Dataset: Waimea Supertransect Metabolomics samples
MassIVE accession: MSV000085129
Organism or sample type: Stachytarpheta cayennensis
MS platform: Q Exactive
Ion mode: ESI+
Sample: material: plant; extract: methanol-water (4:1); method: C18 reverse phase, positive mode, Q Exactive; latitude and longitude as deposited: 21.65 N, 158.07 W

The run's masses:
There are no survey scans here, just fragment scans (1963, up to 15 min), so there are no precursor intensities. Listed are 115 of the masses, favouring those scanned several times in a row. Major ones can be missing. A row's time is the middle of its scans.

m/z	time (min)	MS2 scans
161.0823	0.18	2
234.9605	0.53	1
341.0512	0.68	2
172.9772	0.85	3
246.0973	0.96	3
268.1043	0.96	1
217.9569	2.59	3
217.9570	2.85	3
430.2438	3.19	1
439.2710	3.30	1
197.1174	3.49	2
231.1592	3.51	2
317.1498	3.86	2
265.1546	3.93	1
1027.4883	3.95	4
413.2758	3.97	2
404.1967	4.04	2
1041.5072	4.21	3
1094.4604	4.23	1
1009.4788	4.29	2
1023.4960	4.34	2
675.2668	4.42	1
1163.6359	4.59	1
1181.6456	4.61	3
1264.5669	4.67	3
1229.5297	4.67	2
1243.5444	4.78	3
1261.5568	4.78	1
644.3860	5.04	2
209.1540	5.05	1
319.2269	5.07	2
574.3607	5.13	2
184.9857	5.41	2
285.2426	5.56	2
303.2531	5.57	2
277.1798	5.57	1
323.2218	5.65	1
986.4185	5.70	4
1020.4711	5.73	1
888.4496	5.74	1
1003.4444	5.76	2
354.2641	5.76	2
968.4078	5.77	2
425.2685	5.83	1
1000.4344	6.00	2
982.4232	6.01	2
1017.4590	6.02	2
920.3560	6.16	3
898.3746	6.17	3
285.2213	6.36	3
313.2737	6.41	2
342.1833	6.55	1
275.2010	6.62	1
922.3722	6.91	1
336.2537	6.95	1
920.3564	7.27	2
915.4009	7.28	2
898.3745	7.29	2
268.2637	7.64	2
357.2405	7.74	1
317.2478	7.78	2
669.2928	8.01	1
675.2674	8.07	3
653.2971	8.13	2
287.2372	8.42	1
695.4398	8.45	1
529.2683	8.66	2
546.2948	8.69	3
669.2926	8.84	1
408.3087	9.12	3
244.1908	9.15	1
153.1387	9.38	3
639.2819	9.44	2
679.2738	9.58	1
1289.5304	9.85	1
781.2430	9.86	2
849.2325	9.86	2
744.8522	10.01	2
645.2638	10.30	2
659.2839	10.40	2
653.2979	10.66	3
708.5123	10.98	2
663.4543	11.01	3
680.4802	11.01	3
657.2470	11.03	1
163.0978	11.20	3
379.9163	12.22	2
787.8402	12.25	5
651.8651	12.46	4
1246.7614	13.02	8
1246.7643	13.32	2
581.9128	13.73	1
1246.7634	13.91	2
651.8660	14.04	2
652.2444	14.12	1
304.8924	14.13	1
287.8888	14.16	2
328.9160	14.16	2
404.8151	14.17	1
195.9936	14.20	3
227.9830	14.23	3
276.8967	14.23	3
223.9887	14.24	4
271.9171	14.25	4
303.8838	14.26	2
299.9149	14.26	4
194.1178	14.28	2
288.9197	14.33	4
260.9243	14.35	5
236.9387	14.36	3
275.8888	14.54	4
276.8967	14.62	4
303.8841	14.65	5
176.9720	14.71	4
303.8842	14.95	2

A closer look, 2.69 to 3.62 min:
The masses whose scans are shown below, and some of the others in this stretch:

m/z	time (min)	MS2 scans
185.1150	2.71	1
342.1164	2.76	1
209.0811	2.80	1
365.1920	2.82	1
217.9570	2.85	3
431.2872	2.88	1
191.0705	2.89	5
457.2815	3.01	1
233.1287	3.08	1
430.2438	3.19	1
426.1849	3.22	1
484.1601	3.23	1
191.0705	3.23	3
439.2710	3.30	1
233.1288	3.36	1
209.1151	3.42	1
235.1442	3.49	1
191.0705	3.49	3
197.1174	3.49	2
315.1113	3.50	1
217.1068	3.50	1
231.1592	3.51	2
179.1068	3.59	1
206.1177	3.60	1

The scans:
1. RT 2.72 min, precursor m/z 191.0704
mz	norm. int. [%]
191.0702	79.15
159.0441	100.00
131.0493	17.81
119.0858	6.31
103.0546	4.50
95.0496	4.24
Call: Composition C11H11O3+; not identified further. (p = 1.00).
Annotated peaks:
- 95.0496: C6H7O+ loss of C5H4O2
- 103.0546: C8H7+ loss of C3H4O3
- 119.0858: C9H11+ loss of C2O3
- 131.0493: C9H7O+ loss of C2H4O2
- 159.0441: C10H7O2+ loss of CH4O
- 191.0702: C11H11O3+ (precursor)

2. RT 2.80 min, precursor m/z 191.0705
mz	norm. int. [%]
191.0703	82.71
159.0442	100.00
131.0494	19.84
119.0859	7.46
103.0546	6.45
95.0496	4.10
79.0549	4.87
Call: Composition C11H11O3+; not identified further. (p = 1.00).
Annotated peaks:
- 79.0549: C6H7+
- 95.0496: C6H7O+ loss of C5H4O2
- 103.0546: C8H7+ loss of C3H4O3
- 119.0859: C9H11+ loss of C2O3
- 131.0494: C9H7O+ loss of C2H4O2
- 159.0442: C10H7O2+ loss of CH4O
- 191.0703: C11H11O3+ (precursor)

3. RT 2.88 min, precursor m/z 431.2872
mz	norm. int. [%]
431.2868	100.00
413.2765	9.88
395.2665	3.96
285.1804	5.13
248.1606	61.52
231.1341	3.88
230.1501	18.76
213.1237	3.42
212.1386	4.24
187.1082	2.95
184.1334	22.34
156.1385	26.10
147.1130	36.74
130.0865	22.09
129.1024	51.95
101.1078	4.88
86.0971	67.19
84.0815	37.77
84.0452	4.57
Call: Tentative composition C20H39N4O6+. (p = 0.69).
Annotated peaks:
- 84.0452: C4H6NO+
- 84.0815: C5H10N+
- 86.0971: C5H12N+
- 101.1078: C5H13N2+
- 129.1024: C6H13N2O+
- 130.0865: C6H12NO2+
- 147.1130: C6H15N2O2+
- 156.1385: C9H18NO+
- 184.1334: C10H18NO2+
- 187.1082: C8H15N2O3+
- 213.1237: C10H17N2O3+
- 230.1501: C10H20N3O3+
- 231.1341: C10H19N2O4+
- 248.1606: C10H22N3O4+
- 395.2665: C20H35N4O4+ loss of 2 H2O
- 413.2765: C20H37N4O5+ loss of H2O
- 431.2868: C20H39N4O6+ (precursor)

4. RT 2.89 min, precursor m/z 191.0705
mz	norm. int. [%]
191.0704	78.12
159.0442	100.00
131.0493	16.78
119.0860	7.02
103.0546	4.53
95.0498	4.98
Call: Composition C11H11O3+; not identified further. (p = 1.00).
Annotated peaks:
- 95.0498: C6H7O+ loss of C5H4O2
- 103.0546: C8H7+ loss of C3H4O3
- 119.0860: C9H11+ loss of C2O3
- 131.0493: C9H7O+ loss of C2H4O2
- 159.0442: C10H7O2+ loss of CH4O
- 191.0704: C11H11O3+ (precursor)

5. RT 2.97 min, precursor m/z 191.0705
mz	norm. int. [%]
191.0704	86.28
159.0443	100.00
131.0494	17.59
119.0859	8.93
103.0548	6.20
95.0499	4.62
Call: Composition C11H11O3+; not identified further. (p = 1.00).
Annotated peaks:
- 95.0499: C6H7O+ loss of C5H4O2
- 103.0548: C8H7+ loss of C3H4O3
- 119.0859: C9H11+ loss of C2O3
- 131.0494: C9H7O+ loss of C2H4O2
- 159.0443: C10H7O2+ loss of CH4O
- 191.0704: C11H11O3+ (precursor)

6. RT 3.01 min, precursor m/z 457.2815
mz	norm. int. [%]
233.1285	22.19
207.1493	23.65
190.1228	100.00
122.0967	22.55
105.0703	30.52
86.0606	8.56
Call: Tentative composition C25H37N4O4+. (p = 0.50).
Annotated peaks:
- 86.0606: C4H8NO+
- 105.0703: C8H9+
- 122.0967: C8H12N+
- 190.1228: C12H16NO+
- 207.1493: C12H19N2O+
- 233.1285: C13H17N2O2+

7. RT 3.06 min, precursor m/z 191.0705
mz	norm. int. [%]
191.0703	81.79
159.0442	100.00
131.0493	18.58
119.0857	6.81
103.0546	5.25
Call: Composition C11H11O3+; not identified further. (p = 1.00).
Annotated peaks:
- 103.0546: C8H7+ loss of C3H4O3
- 119.0857: C9H11+ loss of C2O3
- 131.0493: C9H7O+ loss of C2H4O2
- 159.0442: C10H7O2+ loss of CH4O
- 191.0703: C11H11O3+ (precursor)

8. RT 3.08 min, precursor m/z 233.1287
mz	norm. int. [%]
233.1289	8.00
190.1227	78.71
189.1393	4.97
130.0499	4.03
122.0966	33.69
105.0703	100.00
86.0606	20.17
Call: Composition C13H17N2O2+; not identified further. (p = 0.99).
Annotated peaks:
- 86.0606: C4H8NO+
- 105.0703: C8H9+
- 122.0966: C8H12N+
- 189.1393: C12H17N2+ loss of CO2
- 190.1227: C12H16NO+ loss of HNCO
- 233.1289: C13H17N2O2+ (precursor)
Candidates for C13H18N2O3 [M+H-H2O]+, with the chance of each:
- [4-oxo-4-(2-phenylethylamino)butyl]carbamic acid, O=C(O)NCCCC(=O)NCCc1ccccc1 0.19
- N'-hydroxy-N-(2-phenylethyl)pentanediamide, O=C(CCCC(=O)NCCc1ccccc1)NO 0.04
- something else 0.77

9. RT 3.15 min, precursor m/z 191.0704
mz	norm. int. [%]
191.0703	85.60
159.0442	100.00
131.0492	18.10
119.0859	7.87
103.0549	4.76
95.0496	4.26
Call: Composition C11H11O3+; not identified further. (p = 1.00).
Annotated peaks:
- 95.0496: C6H7O+ loss of C5H4O2
- 103.0549: C8H7+ loss of C3H4O3
- 119.0859: C9H11+ loss of C2O3
- 131.0492: C9H7O+ loss of C2H4O2
- 159.0442: C10H7O2+ loss of CH4O
- 191.0703: C11H11O3+ (precursor)

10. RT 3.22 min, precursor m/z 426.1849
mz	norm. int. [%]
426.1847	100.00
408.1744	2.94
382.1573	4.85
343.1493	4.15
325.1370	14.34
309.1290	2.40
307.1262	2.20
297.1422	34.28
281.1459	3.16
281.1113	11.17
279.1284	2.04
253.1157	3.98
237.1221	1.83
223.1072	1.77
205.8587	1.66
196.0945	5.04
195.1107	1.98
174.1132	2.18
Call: Losses from the precursor: C5H7NO3 to 297.1422. No formula scored well. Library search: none.

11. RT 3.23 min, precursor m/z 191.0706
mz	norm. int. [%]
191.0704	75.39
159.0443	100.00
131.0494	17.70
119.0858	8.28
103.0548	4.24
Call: Composition C11H11O3+; not identified further. (p = 1.00).
Annotated peaks:
- 103.0548: C8H7+ loss of C3H4O3
- 119.0858: C9H11+ loss of C2O3
- 131.0494: C9H7O+ loss of C2H4O2
- 159.0443: C10H7O2+ loss of CH4O
- 191.0704: C11H11O3+ (precursor)

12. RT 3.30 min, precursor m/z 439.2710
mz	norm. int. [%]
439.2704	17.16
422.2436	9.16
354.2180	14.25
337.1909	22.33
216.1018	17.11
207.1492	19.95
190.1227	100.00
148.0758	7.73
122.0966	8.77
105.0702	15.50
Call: C25H35N4O3+; most likely C25H34N4O3 as [M+H]+. No structure assigned. (p = 0.97).
Annotated peaks:
- 105.0702: C8H9+
- 122.0966: C8H12N+
- 148.0758: C9H10NO+
- 190.1227: C12H16NO+
- 207.1492: C12H19N2O+
- 216.1018: C13H14NO2+
- 354.2180: C21H28N3O2+ loss of C4H7NO
- 439.2704: C25H35N4O3+ (precursor)
Candidates for C25H34N4O3 [M+H]+, with the chance of each:
- NCCCC(=O)NC(Cc1ccccc1)C(=O)NCCCC(=O)NCCc1ccccc1 (in silico) 0.12
- something else 0.88

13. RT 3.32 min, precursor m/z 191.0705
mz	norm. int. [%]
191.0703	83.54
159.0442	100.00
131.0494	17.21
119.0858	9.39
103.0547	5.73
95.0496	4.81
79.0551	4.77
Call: Composition C11H11O3+; not identified further. (p = 1.00).
Annotated peaks:
- 79.0551: C6H7+
- 95.0496: C6H7O+ loss of C5H4O2
- 103.0547: C8H7+ loss of C3H4O3
- 119.0858: C9H11+ loss of C2O3
- 131.0494: C9H7O+ loss of C2H4O2
- 159.0442: C10H7O2+ loss of CH4O
- 191.0703: C11H11O3+ (precursor)

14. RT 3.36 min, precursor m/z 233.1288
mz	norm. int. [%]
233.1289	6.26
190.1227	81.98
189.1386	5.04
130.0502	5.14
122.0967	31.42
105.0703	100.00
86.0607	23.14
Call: Composition C13H17N2O2+; not identified further. (p = 0.99).
Annotated peaks:
- 86.0607: C4H8NO+
- 105.0703: C8H9+
- 122.0967: C8H12N+
- 189.1386: C12H17N2+ loss of CO2
- 190.1227: C12H16NO+ loss of HNCO
- 233.1289: C13H17N2O2+ (precursor)
Candidates for C13H18N2O3 [M+H-H2O]+, with the chance of each:
- [4-oxo-4-(2-phenylethylamino)butyl]carbamic acid, O=C(O)NCCCC(=O)NCCc1ccccc1 0.19
- N'-hydroxy-N-(2-phenylethyl)pentanediamide, O=C(CCCC(=O)NCCc1ccccc1)NO 0.04
- something else 0.77

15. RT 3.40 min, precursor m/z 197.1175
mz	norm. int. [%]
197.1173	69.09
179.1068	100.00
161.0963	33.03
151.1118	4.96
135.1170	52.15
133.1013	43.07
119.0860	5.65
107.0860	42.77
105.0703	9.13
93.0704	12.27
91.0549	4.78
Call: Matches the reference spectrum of Loliolide. Formula C11H16O3, ion [M+H]+, structure C1(C)(C)CC(O)CC2(C)OC(=O)C=C12. Compound class: Organoheterocyclic compounds / Benzofurans.
Annotated peaks:
- 91.0549: C7H7+
- 93.0704: C7H9+
- 105.0703: C8H9+ loss of C3H8O3
- 107.0860: C8H11+ loss of C3H6O3
- 119.0860: C9H11+ loss of C2H6O3
- 133.1013: C10H13+ loss of CH2O2 + H2O
- 135.1170: C10H15+ loss of CH2O3
- 151.1118: C10H15O+ loss of CH2O2
- 161.0963: C11H13O+ loss of 2 H2O
- 179.1068: C11H15O2+ loss of H2O
- 197.1173: C11H17O3+ (precursor)

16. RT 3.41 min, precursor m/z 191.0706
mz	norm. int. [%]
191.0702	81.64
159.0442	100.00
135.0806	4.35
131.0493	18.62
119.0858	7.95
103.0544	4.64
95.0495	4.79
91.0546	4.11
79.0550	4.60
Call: Composition C11H11O3+; not identified further. (p = 1.00).
Annotated peaks:
- 79.0550: C6H7+
- 91.0546: C7H7+
- 95.0495: C6H7O+ loss of C5H4O2
- 103.0544: C8H7+ loss of C3H4O3
- 119.0858: C9H11+ loss of C2O3
- 131.0493: C9H7O+ loss of C2H4O2
- 135.0806: C9H11O+ loss of C2O2
- 159.0442: C10H7O2+ loss of CH4O
- 191.0702: C11H11O3+ (precursor)

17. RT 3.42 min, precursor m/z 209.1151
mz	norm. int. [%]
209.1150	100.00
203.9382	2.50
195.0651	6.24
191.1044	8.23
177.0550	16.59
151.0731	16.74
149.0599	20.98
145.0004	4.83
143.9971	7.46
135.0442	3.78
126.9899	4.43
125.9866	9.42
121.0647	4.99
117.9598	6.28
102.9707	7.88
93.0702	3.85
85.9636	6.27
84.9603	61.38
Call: Tentative composition C10H18NaO3+. This spectrum alone may not be enough to confirm it.

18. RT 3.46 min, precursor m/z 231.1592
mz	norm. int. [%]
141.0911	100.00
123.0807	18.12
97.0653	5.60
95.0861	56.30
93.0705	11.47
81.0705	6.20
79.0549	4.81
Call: C12H23O4+; most likely C12H22O4 as [M+H]+. No structure assigned. (p = 0.98).
Annotated peaks:
- 79.0549: C6H7+
- 81.0705: C6H9+
- 93.0705: C7H9+
- 95.0861: C7H11+
- 97.0653: C6H9O+
- 123.0807: C8H11O+
- 141.0911: C8H13O2+ loss of C4H10O2

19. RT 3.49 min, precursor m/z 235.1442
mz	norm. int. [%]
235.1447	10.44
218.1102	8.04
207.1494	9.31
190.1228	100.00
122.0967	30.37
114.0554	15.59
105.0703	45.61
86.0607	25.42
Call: C13H19N2O2+; most likely C13H18N2O2 as [M+H]+. No structure assigned. (p = 0.96).
Annotated peaks:
- 86.0607: C4H8NO+
- 105.0703: C8H9+
- 114.0554: C5H8NO2+
- 122.0967: C8H12N+
- 190.1228: C12H16NO+ loss of CH3NO
- 207.1494: C12H19N2O+ loss of CO
- 235.1447: C13H19N2O2+ (precursor)
Candidates for C13H18N2O2 [M+H]+, with the chance of each:
- O=CNCCCC(=O)NCCc1ccccc1 (in silico) 0.17
- something else 0.83

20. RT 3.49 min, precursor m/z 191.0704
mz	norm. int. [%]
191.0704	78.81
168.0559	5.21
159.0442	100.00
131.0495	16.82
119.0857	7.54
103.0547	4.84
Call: Composition C11H11O3+; not identified further. (p = 1.00).
Annotated peaks:
- 103.0547: C8H7+ loss of C3H4O3
- 119.0857: C9H11+ loss of C2O3
- 131.0495: C9H7O+ loss of C2H4O2
- 159.0442: C10H7O2+ loss of CH4O
- 191.0704: C11H11O3+ (precursor)

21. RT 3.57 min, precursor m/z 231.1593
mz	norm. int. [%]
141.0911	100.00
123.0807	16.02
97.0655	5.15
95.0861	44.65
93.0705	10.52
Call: C12H23O4+; most likely C12H22O4 as [M+H]+. No structure assigned. (p = 0.98).
Annotated peaks:
- 93.0705: C7H9+
- 95.0861: C7H11+
- 97.0655: C6H9O+
- 123.0807: C8H11O+
- 141.0911: C8H13O2+ loss of C4H10O2

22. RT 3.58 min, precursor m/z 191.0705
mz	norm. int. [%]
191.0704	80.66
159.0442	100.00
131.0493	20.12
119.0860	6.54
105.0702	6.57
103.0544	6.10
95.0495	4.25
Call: Composition C11H11O3+; not identified further. (p = 1.00).
Annotated peaks:
- 95.0495: C6H7O+ loss of C5H4O2
- 103.0544: C8H7+ loss of C3H4O3
- 105.0702: C8H9+ loss of C3H2O3
- 119.0860: C9H11+ loss of C2O3
- 131.0493: C9H7O+ loss of C2H4O2
- 159.0442: C10H7O2+ loss of CH4O
- 191.0704: C11H11O3+ (precursor)

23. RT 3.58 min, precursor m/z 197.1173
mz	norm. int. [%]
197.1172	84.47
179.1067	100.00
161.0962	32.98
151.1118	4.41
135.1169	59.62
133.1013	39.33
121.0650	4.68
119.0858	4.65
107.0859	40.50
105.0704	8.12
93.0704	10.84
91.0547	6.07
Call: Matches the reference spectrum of Loliolide. Formula C11H16O3, ion [M+H]+, structure CC1(C)CC(O)CC2(C)OC(=O)C=C12. Compound class: Organoheterocyclic compounds > Benzofurans.
Annotated peaks:
- 91.0547: C7H7+
- 93.0704: C7H9+
- 105.0704: C8H9+ loss of C3H8O3
- 107.0859: C8H11+ loss of C3H6O3
- 119.0858: C9H11+ loss of C2H6O3
- 121.0650: C8H9O+ loss of C3H8O2
- 133.1013: C10H13+ loss of CH2O2 + H2O
- 135.1169: C10H15+ loss of CH2O3
- 151.1118: C10H15O+ loss of CH2O2
- 161.0962: C11H13O+ loss of 2 H2O
- 179.1067: C11H15O2+ loss of H2O
- 197.1172: C11H17O3+ (precursor)

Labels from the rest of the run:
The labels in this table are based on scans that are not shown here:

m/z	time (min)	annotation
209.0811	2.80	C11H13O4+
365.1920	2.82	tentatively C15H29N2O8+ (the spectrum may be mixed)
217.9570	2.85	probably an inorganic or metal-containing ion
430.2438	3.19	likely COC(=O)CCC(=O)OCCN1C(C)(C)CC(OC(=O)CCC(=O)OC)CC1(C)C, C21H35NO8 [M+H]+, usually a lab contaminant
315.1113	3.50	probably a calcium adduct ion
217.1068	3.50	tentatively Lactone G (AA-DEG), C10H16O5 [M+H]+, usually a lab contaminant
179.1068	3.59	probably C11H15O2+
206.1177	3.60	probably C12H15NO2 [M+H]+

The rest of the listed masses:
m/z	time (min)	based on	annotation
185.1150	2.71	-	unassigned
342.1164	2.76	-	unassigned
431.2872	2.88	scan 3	tentatively C20H39N4O6+
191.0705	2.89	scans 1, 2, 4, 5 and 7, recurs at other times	C11H11O3+ (perhaps background, or a peak's tail)
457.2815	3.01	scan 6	tentatively C25H37N4O4+
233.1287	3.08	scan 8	C13H17N2O2+
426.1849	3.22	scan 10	unassigned
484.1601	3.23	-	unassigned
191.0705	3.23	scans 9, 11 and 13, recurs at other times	C11H11O3+ (perhaps background, or a peak's tail)
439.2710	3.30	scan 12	probably C25H34N4O3 [M+H]+
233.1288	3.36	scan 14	C13H17N2O2+
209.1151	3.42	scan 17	tentatively C10H18NaO3+
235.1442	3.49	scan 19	probably C13H18N2O2 [M+H]+
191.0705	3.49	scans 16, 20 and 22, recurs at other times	C11H11O3+ (perhaps background, or a peak's tail)
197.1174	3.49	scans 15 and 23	putatively Loliolide, C11H16O3 [M+H]+
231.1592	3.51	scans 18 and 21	probably C12H22O4 [M+H]+